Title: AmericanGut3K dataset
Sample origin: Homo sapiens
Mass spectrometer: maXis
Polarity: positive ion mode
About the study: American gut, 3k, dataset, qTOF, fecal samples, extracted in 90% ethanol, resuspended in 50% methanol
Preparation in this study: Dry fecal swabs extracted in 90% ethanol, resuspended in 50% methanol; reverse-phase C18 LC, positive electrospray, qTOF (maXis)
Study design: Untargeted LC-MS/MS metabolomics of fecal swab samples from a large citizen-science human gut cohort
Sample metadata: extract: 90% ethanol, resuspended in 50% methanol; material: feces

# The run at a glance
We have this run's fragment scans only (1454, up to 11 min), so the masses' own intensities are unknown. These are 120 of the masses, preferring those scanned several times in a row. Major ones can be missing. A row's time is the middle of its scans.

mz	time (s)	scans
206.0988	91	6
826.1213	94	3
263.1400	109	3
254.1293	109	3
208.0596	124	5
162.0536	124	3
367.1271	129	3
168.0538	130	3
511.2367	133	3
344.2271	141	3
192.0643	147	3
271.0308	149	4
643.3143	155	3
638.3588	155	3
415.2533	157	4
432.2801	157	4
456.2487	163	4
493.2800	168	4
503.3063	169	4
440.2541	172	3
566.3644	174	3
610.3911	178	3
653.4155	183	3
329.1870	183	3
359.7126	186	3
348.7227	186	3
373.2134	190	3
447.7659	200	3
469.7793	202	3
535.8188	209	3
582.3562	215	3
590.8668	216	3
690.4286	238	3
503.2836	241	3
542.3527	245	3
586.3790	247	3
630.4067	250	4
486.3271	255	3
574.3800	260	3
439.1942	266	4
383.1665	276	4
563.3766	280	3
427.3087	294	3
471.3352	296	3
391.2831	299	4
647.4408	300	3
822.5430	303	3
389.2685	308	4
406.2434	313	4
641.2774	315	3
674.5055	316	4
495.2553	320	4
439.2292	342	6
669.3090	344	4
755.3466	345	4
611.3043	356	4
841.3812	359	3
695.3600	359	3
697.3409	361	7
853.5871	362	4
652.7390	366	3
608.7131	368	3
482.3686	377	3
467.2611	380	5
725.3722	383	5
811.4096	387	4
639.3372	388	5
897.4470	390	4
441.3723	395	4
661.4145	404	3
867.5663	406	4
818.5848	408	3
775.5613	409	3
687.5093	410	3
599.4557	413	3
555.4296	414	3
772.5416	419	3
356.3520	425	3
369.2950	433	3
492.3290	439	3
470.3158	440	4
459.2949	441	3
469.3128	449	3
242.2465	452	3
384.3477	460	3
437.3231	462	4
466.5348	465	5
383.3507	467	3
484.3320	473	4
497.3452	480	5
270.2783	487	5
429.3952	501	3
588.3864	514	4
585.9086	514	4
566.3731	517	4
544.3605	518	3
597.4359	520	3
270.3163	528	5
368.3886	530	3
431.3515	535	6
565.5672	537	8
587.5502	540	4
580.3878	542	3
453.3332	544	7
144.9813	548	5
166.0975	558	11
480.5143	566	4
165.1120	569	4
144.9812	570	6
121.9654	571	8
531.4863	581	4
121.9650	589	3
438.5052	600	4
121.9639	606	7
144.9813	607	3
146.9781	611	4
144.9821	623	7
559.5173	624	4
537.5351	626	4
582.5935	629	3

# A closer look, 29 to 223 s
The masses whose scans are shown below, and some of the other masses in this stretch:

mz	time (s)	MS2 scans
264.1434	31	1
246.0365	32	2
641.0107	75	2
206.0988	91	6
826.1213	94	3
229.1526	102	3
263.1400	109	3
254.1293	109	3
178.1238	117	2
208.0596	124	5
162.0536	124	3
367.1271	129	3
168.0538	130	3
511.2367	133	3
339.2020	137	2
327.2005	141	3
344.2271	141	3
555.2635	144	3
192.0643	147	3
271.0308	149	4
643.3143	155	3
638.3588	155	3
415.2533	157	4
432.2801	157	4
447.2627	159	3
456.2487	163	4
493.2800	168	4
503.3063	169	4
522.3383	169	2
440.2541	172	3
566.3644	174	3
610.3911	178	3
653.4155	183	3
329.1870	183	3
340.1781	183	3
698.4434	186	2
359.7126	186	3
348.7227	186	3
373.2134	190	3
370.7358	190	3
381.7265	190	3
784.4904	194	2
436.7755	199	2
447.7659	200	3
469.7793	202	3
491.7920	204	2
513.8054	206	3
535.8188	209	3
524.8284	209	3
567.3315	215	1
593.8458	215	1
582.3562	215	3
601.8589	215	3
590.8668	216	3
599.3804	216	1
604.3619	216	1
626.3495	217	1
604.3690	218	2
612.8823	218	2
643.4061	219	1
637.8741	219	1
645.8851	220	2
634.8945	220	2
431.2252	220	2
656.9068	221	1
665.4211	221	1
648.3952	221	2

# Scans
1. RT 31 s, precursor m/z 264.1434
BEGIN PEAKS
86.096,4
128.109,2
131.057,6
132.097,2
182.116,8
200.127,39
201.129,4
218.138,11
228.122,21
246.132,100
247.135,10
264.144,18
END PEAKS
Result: Ion C11H22NO6+, likely [M+H]+ of C11H21NO6; structure open. Confidence 0.99. Likely class: Carboxylic acids and derivatives.
Peaks: 200.127: C10H18NO3+ (loss of CH2O2 + H2O); 218.138: C10H20NO4+ (loss of CH2O2); 228.122: C11H18NO4+ (loss of 2 H2O); 246.132: C11H20NO5+ (loss of H2O); 264.144: C11H22NO6+ (precursor)
Possible structures for C11H21NO6 [M+H]+ (probability): CC(C)CC(NCC(=O)C(O)C(O)CO)C(=O)O: 19%; CC(C)CC(NCC1(O)OCC(O)C1O)C(=O)O (in silico): 11%; CCC(C)C(NCC(=O)C(O)C(O)CO)C(=O)O: 4%; none of these: 66%

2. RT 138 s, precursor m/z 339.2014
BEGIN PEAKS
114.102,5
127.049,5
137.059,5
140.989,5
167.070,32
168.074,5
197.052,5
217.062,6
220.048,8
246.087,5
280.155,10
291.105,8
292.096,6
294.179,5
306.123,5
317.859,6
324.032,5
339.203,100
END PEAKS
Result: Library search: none. No confident formula. Mass differences fit CH3NO to 294.179. Small ions: 127.049 C5H7N2O2+, 114.102 C5H12N3+.

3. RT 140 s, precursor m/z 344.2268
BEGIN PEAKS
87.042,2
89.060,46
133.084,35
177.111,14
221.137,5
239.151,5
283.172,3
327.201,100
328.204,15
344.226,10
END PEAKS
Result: Best structure, with high confidence: heptaethylene glycol, OCCOCCOCCOCCOCCOCCOCCO (C14H30O8, [M+NH4]+). Confidence 0.97. Likely class: Organooxygen compounds.
Peaks: 89.060: C4H9O2+; 177.111: C8H17O4+; 327.201: C14H31O8+ (loss of NH3); 344.226: C14H34NO8+ (precursor)
Possible structures for C14H30O8 [M+NH4]+ (probability): heptaethylene glycol, OCCOCCOCCOCCOCCOCCOCCO: 97%; none of these: 3%

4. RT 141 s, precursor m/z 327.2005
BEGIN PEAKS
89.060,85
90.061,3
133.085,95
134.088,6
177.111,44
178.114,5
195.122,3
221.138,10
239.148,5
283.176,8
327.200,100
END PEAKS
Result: Comes out with scan 3, and the two masses fit one molecule, C14H30O8, as [M+NH4]+ there and [M+H]+ here. So this ion is probably C14H31O8+.
Peaks: 89.060: C4H9O2+; 133.085: C6H13O3+; 177.111: C8H17O4+; 221.138: C10H21O5+; 239.148: C10H23O6+ (loss of C4H8O2); 283.176: C12H27O7+ (loss of C2H4O); 327.200: C14H31O8+ (precursor)

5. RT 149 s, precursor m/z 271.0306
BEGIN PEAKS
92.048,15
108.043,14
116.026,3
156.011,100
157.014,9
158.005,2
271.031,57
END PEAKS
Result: Putatively sulfamethizole (C9H10N4O2S2, [M+H]+): Cc1nnc(NS(=O)(=O)c2ccc(N)cc2)s1. Compound class: Benzenoids > Benzene and substituted derivatives.
Peaks: 92.048: C6H6N+; 108.043: C4H4N4+•; 156.011: C6H6NO2S+; 271.031: C9H11N4O2S2+ (precursor)

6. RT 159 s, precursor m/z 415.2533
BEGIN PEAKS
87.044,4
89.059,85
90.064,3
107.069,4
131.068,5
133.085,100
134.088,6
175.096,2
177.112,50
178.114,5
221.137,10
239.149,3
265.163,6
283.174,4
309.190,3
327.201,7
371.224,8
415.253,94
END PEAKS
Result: Neutral formula C18H38O10 ([M+H]+); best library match Nonaethylene glycol, SMILES C(COCCOCCOCCOCCOCCO)OCCOCCOCCO. (Organic oxygen compounds > Organooxygen compounds).
Peaks: 87.044: C4H7O2+; 89.059: C4H9O2+; 133.085: C6H13O3+; 175.096: C8H15O4+; 177.112: C8H17O4+; 221.137: C10H21O5+; 239.149: C10H23O6+; 265.163: C12H25O6+; 283.174: C12H27O7+; 309.190: C14H29O7+; 327.201: C14H31O8+ (loss of C4H8O2); 415.253: C18H39O10+ (precursor)

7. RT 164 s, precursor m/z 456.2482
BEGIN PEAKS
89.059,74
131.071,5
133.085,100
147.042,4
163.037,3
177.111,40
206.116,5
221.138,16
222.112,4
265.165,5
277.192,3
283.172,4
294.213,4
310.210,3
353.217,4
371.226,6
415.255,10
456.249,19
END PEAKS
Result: Best ion formula, uncertain: C25H34N3O5+. A better scan would help confirm this. Confidence 0.87.
Peaks: 131.071: C6H11O3+; 206.116: C12H16NO2+; 456.249: C25H34N3O5+ (precursor)

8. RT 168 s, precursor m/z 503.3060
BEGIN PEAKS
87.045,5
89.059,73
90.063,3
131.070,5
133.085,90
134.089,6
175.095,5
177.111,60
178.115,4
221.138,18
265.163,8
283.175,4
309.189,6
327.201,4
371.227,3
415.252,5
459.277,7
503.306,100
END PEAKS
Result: C22H46O12, seen as [M+H]+. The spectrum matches undecaethylene glycol, OCCOCCOCCOCCOCCOCCOCCOCCOCCOCCOCCO (MSI level 2). Compound class: Organooxygen compounds.
Peaks: 87.045: C4H7O2+; 89.059: C4H9O2+; 131.070: C6H11O3+; 133.085: C6H13O3+; 175.095: C8H15O4+; 177.111: C8H17O4+; 221.138: C10H21O5+; 265.163: C12H25O6+; 283.175: C12H27O7+; 327.201: C14H31O8+; 503.306: C22H47O12+ (precursor)

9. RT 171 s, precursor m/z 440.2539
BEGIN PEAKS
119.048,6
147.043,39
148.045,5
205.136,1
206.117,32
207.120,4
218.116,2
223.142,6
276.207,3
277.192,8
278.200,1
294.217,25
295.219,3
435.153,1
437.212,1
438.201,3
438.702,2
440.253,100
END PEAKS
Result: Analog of Dicoumaroyl Spermidine (O=C(C=Cc1ccc(O)cc1)NCCCCNCCCNC(=O)C=Cc1ccc(O)cc1); mass difference +2.0157, +H2. Formula C25H33N3O4, [M+H]+. The link is tentative.
Peaks: 119.048: C8H7O+; 147.043: C9H7O2+; 206.117: C12H16NO2+; 276.207: C16H26N3O+; 294.217: C16H28N3O2+; 440.253: C25H34N3O4+ (precursor)

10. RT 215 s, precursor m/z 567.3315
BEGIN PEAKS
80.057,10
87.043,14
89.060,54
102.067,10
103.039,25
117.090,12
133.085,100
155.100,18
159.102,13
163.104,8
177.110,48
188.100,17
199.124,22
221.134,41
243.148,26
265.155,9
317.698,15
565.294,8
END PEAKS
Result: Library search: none. No confident formula. Small ions: 159.102 C8H15O3+, 103.039 C4H7O3+, 89.060 C4H9O2+, 87.043 C4H7O2+.

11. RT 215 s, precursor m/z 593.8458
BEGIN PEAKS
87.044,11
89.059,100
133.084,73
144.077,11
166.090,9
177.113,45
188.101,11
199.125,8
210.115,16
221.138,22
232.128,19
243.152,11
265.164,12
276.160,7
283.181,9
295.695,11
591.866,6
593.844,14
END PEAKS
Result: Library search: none. No confident formula. Small ions: 89.059 C4H9O2+, 87.044 C4H7O2+.

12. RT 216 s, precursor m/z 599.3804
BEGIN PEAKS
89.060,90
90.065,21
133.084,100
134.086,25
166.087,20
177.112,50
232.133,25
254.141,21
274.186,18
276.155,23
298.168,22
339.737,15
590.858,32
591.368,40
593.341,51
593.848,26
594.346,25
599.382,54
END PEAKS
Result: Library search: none. No confident formula. Small ions: 89.060 C4H9O2+.

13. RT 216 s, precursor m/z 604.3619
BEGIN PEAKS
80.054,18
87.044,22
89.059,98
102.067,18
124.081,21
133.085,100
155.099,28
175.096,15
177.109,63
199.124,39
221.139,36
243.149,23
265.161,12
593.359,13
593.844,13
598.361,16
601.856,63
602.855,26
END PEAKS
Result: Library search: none. No confident formula. Small ions: 89.059 C4H9O2+, 87.044 C4H7O2+.

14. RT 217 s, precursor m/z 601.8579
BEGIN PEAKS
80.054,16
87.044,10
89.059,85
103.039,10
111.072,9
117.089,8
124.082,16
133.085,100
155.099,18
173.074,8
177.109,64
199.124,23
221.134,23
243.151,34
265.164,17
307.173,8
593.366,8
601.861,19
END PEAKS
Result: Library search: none. No confident formula. Small ions: 103.039 C4H7O3+, 89.059 C4H9O2+, 87.044 C4H7O2+.

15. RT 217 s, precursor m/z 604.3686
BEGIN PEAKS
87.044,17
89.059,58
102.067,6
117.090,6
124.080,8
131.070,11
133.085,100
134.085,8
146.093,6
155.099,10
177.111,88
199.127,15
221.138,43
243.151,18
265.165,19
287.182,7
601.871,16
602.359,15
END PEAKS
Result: Best ion formula, uncertain: C30H54NO11+. A better scan would help confirm this. Confidence 0.89.
Peaks: 87.044: C4H7O2+; 89.059: C4H9O2+; 117.090: C6H13O2+; 131.070: C6H11O3+; 133.085: C6H13O3+; 177.111: C8H17O4+; 221.138: C10H21O5+; 265.165: C12H25O6+

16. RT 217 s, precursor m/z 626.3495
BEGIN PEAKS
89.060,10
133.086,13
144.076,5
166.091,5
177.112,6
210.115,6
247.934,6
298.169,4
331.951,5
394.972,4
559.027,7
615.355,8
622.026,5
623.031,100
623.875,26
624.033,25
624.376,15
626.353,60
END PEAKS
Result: Best ion formula, uncertain: C30H53NNaO11+. This ion alone may not settle the call. Much of the strong signal is not assigned to this ion.

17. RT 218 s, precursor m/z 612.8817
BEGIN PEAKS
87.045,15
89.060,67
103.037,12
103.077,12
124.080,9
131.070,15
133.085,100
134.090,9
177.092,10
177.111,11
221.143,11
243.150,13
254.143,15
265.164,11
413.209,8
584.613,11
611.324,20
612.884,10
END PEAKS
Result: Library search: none. No confident formula. Small ions: 131.070 C6H11O3+, 89.060 C4H9O2+.

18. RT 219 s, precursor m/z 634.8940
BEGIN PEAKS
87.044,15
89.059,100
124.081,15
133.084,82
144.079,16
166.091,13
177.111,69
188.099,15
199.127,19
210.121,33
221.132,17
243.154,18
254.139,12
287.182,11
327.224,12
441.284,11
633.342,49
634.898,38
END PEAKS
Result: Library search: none. No confident formula. Small ions: 89.059 C4H9O2+, 87.044 C4H7O2+.

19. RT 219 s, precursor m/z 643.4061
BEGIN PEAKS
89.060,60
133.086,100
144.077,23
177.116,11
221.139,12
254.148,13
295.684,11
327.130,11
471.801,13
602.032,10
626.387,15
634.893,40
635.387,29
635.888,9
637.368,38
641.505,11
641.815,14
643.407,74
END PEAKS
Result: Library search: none. No confident formula. Small ions: 133.086 C6H13O3+, 89.060 C4H9O2+.

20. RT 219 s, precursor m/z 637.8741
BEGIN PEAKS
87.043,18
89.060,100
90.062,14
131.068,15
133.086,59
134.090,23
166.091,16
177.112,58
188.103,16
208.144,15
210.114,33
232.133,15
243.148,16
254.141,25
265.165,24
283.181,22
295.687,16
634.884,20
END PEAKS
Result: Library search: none. No confident formula. Small ions: 133.086 C6H13O3+, 89.060 C4H9O2+, 87.043 C4H7O2+.

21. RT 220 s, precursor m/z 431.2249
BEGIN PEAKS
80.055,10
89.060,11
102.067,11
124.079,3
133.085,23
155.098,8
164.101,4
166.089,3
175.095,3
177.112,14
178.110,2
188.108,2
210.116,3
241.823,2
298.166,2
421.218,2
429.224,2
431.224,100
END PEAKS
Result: Ion C19H36NaO9+, likely [M+Na]+ of C19H36O9; structure open. This ion alone may not settle the call. Confidence 0.86.
Peaks: 89.060: C4H9O2+; 133.085: C6H13O3+; 177.112: C8H17O4+; 431.224: C19H36NaO9+ (precursor)

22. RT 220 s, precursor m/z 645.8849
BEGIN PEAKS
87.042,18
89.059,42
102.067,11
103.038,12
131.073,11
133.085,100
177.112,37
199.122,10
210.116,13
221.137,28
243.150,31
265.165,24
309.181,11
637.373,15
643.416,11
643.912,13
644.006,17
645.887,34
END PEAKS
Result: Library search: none. No confident formula. Small ions: 103.038 C4H7O3+, 89.059 C4H9O2+.

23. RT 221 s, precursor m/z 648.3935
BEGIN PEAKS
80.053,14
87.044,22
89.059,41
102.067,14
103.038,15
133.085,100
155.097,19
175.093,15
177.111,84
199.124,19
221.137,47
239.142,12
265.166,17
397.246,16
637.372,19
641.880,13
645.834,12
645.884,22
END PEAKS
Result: Best ion formula, uncertain: C32H58NO12+. A better scan would help confirm this. Confidence 0.83.
Peaks: 87.044: C4H7O2+; 89.059: C4H9O2+; 103.038: C4H7O3+; 133.085: C6H13O3+; 177.111: C8H17O4+; 221.137: C10H21O5+; 239.142: C17H19O+; 265.166: C12H25O6+; 397.246: C21H35NO6+•

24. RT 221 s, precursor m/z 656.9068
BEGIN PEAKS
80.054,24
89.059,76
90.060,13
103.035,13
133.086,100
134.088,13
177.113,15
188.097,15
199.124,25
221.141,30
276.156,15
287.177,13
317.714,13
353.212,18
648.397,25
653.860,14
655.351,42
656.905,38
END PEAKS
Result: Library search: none. No confident formula. Small ions: 133.086 C6H13O3+, 89.059 C4H9O2+.

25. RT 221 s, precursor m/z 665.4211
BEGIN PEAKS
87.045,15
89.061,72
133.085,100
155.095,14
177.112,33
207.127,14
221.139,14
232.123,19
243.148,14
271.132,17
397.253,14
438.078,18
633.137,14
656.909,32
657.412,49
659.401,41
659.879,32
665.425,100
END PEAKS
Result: Best ion formula, uncertain: C32H66KO11+. A better scan would help confirm this.

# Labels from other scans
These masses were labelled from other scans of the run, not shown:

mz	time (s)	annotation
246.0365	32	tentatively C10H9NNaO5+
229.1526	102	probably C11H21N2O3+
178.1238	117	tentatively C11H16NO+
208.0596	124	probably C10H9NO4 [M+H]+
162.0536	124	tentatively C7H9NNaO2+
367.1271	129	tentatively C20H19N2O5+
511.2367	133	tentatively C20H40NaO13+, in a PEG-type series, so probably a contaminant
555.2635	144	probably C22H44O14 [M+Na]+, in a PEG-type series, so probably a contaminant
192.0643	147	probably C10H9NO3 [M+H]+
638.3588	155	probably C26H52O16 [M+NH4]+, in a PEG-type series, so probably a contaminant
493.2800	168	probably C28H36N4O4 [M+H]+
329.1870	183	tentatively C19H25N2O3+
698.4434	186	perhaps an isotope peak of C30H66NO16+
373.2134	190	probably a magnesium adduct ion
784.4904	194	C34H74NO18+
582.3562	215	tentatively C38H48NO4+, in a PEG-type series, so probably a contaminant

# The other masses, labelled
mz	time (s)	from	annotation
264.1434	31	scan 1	probably C11H21NO6 [M+H]+
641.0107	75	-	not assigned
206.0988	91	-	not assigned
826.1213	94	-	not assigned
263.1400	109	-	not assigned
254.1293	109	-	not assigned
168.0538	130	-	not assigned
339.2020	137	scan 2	not assigned
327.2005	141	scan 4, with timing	probably [M+H]+ of the molecule that gives 344.2271 (heptaethylene glycol), usually a lab contaminant
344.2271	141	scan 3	heptaethylene glycol, C14H30O8 [M+NH4]+, usually a lab contaminant
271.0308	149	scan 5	putatively sulfamethizole, C9H10N4O2S2 [M+H]+, often an added standard
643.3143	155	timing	probably [M+Na]+ of the molecule that gives 638.3588 (C26H52O16), in a PEG-type series, so probably a contaminant
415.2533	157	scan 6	putatively Nonaethylene glycol, C18H38O10 [M+H]+, usually a lab contaminant
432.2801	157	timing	probably [M+NH4]+ of the molecule that gives 415.2533 (putatively Nonaethylene glycol), usually a lab contaminant
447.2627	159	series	likely an ethoxylated polymer, one of a series 44.026 Da apart in neutral mass
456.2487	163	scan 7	tentatively C25H34N3O5+
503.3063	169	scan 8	putatively undecaethylene glycol, C22H46O12 [M+H]+, usually a lab contaminant
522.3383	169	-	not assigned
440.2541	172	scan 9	probably C25H33N3O4 [M+H]+
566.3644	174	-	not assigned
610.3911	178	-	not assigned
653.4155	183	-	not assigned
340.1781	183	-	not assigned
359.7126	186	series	likely an ethoxylated polymer, one of a series 44.026 Da apart in neutral mass
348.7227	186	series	likely an ethoxylated polymer, one of a series 44.026 Da apart in neutral mass
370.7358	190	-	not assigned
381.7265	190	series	likely an ethoxylated polymer, one of a series 44.026 Da apart in neutral mass
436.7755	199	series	likely an ethoxylated polymer, one of a series 44.026 Da apart in neutral mass
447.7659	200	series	likely an ethoxylated polymer, one of a series 44.026 Da apart in neutral mass
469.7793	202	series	likely an ethoxylated polymer, one of a series 44.026 Da apart in neutral mass
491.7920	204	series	likely an ethoxylated polymer, one of a series 44.026 Da apart in neutral mass
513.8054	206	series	likely an ethoxylated polymer, one of a series 44.026 Da apart in neutral mass
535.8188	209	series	likely an ethoxylated polymer, one of a series 44.026 Da apart in neutral mass
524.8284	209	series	likely an ethoxylated polymer, one of a series 44.026 Da apart in neutral mass
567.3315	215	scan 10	not assigned
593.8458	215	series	likely an ethoxylated polymer, one of a series 44.026 Da apart in neutral mass
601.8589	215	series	likely an ethoxylated polymer, one of a series 44.026 Da apart in neutral mass
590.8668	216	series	likely an ethoxylated polymer, one of a series 44.026 Da apart in neutral mass
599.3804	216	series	likely an ethoxylated polymer, one of a series 44.026 Da apart in neutral mass
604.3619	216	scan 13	not assigned
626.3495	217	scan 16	tentatively C30H53NNaO11+ (the spectrum may be mixed)
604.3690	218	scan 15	tentatively C30H54NO11+, in a PEG-type series, so probably a contaminant
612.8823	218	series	likely an ethoxylated polymer, one of a series 44.026 Da apart in neutral mass
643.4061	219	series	likely an ethoxylated polymer, one of a series 44.026 Da apart in neutral mass
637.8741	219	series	likely an ethoxylated polymer, one of a series 44.026 Da apart in neutral mass
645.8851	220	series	likely an ethoxylated polymer, one of a series 44.026 Da apart in neutral mass
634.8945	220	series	likely an ethoxylated polymer, one of a series 44.026 Da apart in neutral mass
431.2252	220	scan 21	probably C19H36O9 [M+Na]+
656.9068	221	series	likely an ethoxylated polymer, one of a series 44.026 Da apart in neutral mass
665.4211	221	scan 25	tentatively C32H66KO11+
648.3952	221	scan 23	tentatively C32H58NO12+, in a PEG-type series, so probably a contaminant

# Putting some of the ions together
- At 141 s, 2 masses probably come from one molecule, heptaethylene glycol (C14H30O8), usually a lab contaminant: 344.2271 [M+NH4]+ and 327.2005 [M+H]+.
- At 155 s, 2 masses probably come from one molecule, C26H52O16, in a PEG-type series, so probably a contaminant: 638.3588 [M+NH4]+ and 643.3143 [M+Na]+.
- At 157 s, 2 masses probably come from one molecule, putatively Nonaethylene glycol (C18H38O10), usually a lab contaminant: 415.2533 [M+H]+ and 432.2801 [M+NH4]+.